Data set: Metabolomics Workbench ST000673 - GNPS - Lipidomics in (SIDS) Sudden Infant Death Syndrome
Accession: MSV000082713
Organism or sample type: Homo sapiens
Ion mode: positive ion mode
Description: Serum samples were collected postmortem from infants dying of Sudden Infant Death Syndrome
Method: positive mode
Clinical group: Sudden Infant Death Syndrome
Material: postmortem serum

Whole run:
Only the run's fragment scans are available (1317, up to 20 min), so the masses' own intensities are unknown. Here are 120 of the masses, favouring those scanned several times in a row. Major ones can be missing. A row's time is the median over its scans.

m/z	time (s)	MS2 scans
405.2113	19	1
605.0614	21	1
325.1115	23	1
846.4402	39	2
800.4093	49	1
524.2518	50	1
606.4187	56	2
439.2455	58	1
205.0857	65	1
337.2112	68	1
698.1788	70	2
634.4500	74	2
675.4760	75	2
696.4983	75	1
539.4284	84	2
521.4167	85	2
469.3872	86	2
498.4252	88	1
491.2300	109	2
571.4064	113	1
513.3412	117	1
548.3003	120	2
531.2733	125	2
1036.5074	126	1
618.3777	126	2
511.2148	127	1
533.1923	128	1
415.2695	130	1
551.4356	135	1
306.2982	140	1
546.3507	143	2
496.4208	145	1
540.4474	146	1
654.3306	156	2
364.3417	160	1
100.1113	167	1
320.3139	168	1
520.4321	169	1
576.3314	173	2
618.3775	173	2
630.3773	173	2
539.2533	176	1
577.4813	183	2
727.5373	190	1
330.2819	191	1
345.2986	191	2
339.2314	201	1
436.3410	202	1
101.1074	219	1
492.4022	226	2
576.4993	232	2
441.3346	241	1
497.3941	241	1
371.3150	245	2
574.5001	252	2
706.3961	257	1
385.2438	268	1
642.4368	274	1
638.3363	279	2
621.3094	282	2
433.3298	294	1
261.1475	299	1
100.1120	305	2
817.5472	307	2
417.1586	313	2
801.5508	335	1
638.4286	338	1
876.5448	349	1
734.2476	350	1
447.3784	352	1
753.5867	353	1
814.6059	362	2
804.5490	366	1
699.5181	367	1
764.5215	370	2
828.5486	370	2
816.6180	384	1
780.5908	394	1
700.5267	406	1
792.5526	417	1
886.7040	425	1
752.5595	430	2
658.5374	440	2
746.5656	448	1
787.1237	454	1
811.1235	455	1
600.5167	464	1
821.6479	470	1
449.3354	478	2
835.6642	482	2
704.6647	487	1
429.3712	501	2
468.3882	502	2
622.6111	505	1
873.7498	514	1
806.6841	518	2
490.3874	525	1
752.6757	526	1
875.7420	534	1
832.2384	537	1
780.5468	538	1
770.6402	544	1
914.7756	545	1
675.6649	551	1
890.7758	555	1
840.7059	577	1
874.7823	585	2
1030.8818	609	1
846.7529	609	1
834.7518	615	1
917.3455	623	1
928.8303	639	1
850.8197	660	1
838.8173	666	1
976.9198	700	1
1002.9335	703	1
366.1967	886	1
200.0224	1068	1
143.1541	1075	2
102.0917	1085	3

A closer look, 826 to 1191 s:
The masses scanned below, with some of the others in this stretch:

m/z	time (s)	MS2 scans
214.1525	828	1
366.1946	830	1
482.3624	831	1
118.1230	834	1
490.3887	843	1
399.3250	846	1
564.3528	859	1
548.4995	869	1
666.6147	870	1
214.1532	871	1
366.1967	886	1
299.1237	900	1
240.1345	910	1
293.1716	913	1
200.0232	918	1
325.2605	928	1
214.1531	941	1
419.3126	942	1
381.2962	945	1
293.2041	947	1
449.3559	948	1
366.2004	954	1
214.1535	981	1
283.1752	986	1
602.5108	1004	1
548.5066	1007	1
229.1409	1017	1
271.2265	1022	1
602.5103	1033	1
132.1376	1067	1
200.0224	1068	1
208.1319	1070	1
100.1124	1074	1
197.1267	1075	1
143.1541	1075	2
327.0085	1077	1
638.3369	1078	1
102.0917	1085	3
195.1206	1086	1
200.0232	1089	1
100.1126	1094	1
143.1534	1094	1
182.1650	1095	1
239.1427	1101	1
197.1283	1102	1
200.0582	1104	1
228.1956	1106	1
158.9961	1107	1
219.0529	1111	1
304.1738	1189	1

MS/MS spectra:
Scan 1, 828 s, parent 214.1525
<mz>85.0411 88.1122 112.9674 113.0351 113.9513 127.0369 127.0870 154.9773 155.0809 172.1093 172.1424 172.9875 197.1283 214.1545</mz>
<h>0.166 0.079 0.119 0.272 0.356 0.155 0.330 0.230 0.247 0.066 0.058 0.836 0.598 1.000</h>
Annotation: By mass alone: 88.1122 C5H14N+. No formula scored well. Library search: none.

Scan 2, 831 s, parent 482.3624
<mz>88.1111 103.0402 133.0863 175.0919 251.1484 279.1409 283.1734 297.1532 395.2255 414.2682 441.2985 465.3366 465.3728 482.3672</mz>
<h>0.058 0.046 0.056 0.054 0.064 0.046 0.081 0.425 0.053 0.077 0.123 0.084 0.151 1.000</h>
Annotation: Neutral losses: NH3 to 465.3366. By mass alone: 133.0863 C6H13O3+, 88.1111 C5H14N+. No formula scored well. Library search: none.

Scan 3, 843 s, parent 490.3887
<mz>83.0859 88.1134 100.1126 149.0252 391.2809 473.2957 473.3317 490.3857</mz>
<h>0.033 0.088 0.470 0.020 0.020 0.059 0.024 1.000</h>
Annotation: C30H52NO4+; most likely C30H51NO4 as [M+H]+. No structure assigned. Estimated probability 0.85.
Peak formulas, by exact mass:
- 83.0859 = C6H11+
- 100.1126 = C6H14N+
- 490.3857 = precursor

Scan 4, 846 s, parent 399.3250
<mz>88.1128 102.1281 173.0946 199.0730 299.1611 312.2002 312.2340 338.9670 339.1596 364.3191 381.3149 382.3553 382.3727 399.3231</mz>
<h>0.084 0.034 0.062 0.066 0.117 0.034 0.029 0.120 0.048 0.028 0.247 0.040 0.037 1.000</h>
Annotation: Best ion formula, uncertain: C27H43O2+.

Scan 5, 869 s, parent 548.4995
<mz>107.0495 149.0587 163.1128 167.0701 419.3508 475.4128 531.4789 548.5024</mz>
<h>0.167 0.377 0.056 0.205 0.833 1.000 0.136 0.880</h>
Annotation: Likely Irganox 1076, CCCCCCCCCCCCCCCCCCOC(=O)CCc1cc(C(C)(C)C)c(O)c(C(C)(C)C)c1 or a close isomer (C35H62O3, [M+NH4]+). Estimated probability 0.87. Likely class: Fatty Acyls.
Chance of each structure for C35H62O3 [M+NH4]+:
- 39% Irganox 1076, CCCCCCCCCCCCCCCCCCOC(=O)CCc1cc(C(C)(C)C)c(O)c(C(C)(C)C)c1
- 3% octadecyl 3-(2,3-ditert-butyl-4-hydroxyphenyl)propanoate, CCCCCCCCCCCCCCCCCCOC(=O)CCc1ccc(O)c(C(C)(C)C)c1C(C)(C)C
- 58% none of these
Peak formulas, by exact mass:
- 107.0495 = C7H7O+
- 149.0587 = C9H9O2+
- 167.0701 = C9H11O3+
- 419.3508 = C27H47O3+
- 475.4128 = C31H55O3+ (C4H11N lost)
- 531.4789 = C35H63O3+ (NH3 lost)
- 548.5024 = precursor

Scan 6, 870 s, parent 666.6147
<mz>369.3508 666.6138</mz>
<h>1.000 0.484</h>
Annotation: cholesteryl ester; CE 18:2; C45H76O2; [M+NH4]+. The chain is known only by its carbons and double bonds.
Peak formulas, by exact mass:
- 369.3508 = C27H45+
- 666.6138 = precursor

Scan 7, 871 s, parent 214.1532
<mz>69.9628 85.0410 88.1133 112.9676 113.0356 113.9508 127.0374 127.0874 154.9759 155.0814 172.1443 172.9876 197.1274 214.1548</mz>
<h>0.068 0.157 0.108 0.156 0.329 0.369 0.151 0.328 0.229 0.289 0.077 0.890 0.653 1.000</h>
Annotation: Best ion formula, uncertain: C10H20N3O2+. The call may need more than this one scan.

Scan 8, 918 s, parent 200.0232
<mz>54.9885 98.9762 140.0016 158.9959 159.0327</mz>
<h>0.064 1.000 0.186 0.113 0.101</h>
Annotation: Reads as calcium adduct ion (CaC6H10NO4+). Estimated probability 0.80.

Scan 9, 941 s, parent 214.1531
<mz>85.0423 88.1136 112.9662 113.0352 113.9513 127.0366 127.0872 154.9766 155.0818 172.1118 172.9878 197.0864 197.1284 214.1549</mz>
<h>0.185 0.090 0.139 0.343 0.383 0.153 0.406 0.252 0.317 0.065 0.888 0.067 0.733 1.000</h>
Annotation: Best ion formula, uncertain: C10H20N3O2+. The call may need more than this one scan.

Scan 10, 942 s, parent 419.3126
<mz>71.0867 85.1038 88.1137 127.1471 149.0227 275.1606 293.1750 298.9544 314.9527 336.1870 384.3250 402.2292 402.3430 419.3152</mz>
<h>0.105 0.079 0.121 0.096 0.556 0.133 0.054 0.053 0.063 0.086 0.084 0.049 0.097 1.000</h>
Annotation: Best ion formula, uncertain: C26H43O4+. A better scan would help confirm this.

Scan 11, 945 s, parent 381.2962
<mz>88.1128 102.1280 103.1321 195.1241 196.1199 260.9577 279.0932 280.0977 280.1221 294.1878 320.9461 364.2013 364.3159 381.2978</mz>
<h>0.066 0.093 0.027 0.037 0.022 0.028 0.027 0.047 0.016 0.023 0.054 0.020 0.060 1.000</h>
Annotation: By mass alone: 102.1280 C6H16N+, 88.1128 C5H14N+. No formula scored well. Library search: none.

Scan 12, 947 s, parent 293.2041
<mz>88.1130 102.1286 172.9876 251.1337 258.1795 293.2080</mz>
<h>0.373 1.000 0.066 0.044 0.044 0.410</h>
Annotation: Ranked ion formulas (unconfirmed): C17H29N2S+, score 0.64. Top candidate: [M+H]+ of C17H28N2S. Assuming C17H29N2S+: assigned product ions: 102.1286 C6H16N+, 88.1130 C5H14N+. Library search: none.

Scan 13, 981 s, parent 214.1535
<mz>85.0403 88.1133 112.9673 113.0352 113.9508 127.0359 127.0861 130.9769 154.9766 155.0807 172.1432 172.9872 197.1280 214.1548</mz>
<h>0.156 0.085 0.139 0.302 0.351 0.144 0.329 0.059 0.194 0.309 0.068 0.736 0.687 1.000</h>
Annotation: C10H20N3O2+; most likely C10H19N3O2 as [M+H]+. No structure assigned. Estimated probability 0.83.
Peak formulas, by exact mass:
- 85.0403 = C3H5N2O+
- 113.0352 = C4H5N2O2+
- 127.0861 = C6H11N2O+ (C4H9NO lost)
- 155.0807 = C7H11N2O2+ (C3H9N lost)
- 172.1432 = C8H18N3O+ (C2H2O lost)
- 197.1280 = C10H17N2O2+ (NH3 lost)
- 214.1548 = precursor

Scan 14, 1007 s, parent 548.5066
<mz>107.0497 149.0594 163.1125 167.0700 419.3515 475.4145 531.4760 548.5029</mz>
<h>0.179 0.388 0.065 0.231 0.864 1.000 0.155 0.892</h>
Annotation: Likely Irganox 1076, CCCCCCCCCCCCCCCCCCOC(=O)CCc1cc(C(C)(C)C)c(O)c(C(C)(C)C)c1 or a close isomer (C35H62O3, [M+NH4]+). Estimated probability 0.90. Likely class: Fatty Acyls.
Chance of each structure for C35H62O3 [M+NH4]+:
- 41% Irganox 1076, CCCCCCCCCCCCCCCCCCOC(=O)CCc1cc(C(C)(C)C)c(O)c(C(C)(C)C)c1
- 59% none of these
Peak formulas, by exact mass:
- 107.0497 = C7H7O+
- 149.0594 = C9H9O2+
- 163.1125 = C11H15O+
- 167.0700 = C9H11O3+
- 419.3515 = C27H47O3+
- 475.4145 = C31H55O3+ (C4H11N lost)
- 531.4760 = C35H63O3+ (NH3 lost)
- 548.5029 = precursor

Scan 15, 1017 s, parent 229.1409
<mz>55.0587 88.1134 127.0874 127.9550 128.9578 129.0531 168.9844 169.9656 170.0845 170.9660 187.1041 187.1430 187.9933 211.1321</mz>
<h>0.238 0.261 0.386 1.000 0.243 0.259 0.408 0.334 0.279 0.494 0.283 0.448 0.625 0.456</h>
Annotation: No formula scored well. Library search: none.

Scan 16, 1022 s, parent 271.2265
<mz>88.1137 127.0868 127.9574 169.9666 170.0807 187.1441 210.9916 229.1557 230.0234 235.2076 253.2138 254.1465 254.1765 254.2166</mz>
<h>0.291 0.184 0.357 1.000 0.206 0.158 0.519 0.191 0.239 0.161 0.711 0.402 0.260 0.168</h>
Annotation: No formula scored well. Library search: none.

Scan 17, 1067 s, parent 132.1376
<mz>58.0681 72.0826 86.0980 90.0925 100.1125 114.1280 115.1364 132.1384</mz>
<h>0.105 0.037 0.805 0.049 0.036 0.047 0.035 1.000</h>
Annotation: Best ion formula, uncertain: C7H18NO+. The call may need more than this one scan.

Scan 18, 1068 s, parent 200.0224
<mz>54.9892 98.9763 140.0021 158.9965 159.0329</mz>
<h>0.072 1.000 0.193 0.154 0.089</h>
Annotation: Reads as calcium adduct ion (CaC6H10NO4+). Estimated probability 0.80.

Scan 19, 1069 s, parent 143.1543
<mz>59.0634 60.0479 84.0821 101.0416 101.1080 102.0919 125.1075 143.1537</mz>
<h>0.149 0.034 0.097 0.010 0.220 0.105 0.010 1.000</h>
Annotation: Best ion formula, uncertain: C8H19N2+. The call may need more than this one scan.

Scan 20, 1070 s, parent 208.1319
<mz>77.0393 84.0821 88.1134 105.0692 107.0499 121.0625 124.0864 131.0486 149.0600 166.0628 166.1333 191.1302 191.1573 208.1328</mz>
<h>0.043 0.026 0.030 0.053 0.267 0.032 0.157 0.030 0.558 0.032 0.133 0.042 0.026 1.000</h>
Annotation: Ion formula C12H18NO2+; adduct and structure open. Estimated probability 0.99.
Peak formulas, by exact mass:
- 77.0393 = C6H5+
- 105.0692 = C8H9+
- 107.0499 = C7H7O+
- 131.0486 = C9H7O+
- 149.0600 = C9H9O2+ (C3H9N lost)
- 208.1328 = precursor

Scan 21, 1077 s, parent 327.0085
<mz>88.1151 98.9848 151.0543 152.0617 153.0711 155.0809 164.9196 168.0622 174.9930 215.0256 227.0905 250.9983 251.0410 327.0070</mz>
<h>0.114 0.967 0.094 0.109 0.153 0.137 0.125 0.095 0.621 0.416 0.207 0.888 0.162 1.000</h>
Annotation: No formula scored well. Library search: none.

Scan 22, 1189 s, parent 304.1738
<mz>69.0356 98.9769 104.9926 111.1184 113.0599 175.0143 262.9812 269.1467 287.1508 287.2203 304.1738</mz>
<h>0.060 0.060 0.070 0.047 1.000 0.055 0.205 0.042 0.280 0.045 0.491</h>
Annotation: Best ion formula, uncertain: C14H26NO6+. A better scan would help confirm this. Estimated probability 0.69.
Chance of each structure for C14H22O6 [M+NH4]+:
- 45% C=C(C)C(=O)OCCOCCOCCOC(=O)C(=C)C
- 55% none of these
Peak formulas, by exact mass:
- 113.0599 = C6H9O2+
- 304.1738 = precursor

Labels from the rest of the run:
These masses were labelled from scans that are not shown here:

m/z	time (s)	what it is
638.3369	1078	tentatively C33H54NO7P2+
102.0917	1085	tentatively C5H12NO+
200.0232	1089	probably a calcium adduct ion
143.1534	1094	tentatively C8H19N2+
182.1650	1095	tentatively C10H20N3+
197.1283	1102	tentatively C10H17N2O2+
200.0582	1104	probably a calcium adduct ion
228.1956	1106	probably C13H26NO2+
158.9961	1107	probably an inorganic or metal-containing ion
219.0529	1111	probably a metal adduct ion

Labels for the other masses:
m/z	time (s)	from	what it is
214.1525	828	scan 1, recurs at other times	unknown (perhaps background, or a peak's tail)
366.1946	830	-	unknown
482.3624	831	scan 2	unknown
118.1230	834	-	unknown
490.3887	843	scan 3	probably C30H51NO4 [M+H]+
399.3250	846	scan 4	tentatively C27H43O2+
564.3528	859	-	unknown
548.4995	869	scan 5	likely Irganox 1076 or an isomer, C35H62O3 [M+NH4]+, usually a lab contaminant
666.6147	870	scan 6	CE 18:2, C45H76O2 [M+NH4]+
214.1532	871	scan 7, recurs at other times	tentatively C10H20N3O2+ (perhaps background, or a peak's tail)
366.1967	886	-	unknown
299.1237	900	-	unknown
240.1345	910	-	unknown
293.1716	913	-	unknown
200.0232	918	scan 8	probably a calcium adduct ion
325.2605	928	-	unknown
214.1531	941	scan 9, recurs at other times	tentatively C10H20N3O2+ (perhaps background, or a peak's tail)
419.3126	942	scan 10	tentatively C26H43O4+
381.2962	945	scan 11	unknown
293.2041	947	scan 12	unknown
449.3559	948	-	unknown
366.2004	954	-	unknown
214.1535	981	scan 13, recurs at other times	probably C10H19N3O2 [M+H]+ (perhaps background, or a peak's tail)
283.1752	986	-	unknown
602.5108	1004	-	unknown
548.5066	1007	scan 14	likely Irganox 1076 or an isomer, C35H62O3 [M+NH4]+, usually a lab contaminant
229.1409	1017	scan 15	unknown
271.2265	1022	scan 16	unknown
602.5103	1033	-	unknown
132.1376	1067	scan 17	tentatively C7H18NO+
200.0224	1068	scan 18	probably a calcium adduct ion
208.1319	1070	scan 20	C12H18NO2+
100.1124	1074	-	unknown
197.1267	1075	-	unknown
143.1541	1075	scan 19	tentatively C8H19N2+
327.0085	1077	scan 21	unknown
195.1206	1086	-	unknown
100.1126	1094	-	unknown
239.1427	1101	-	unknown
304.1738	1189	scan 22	tentatively C14H26NO6+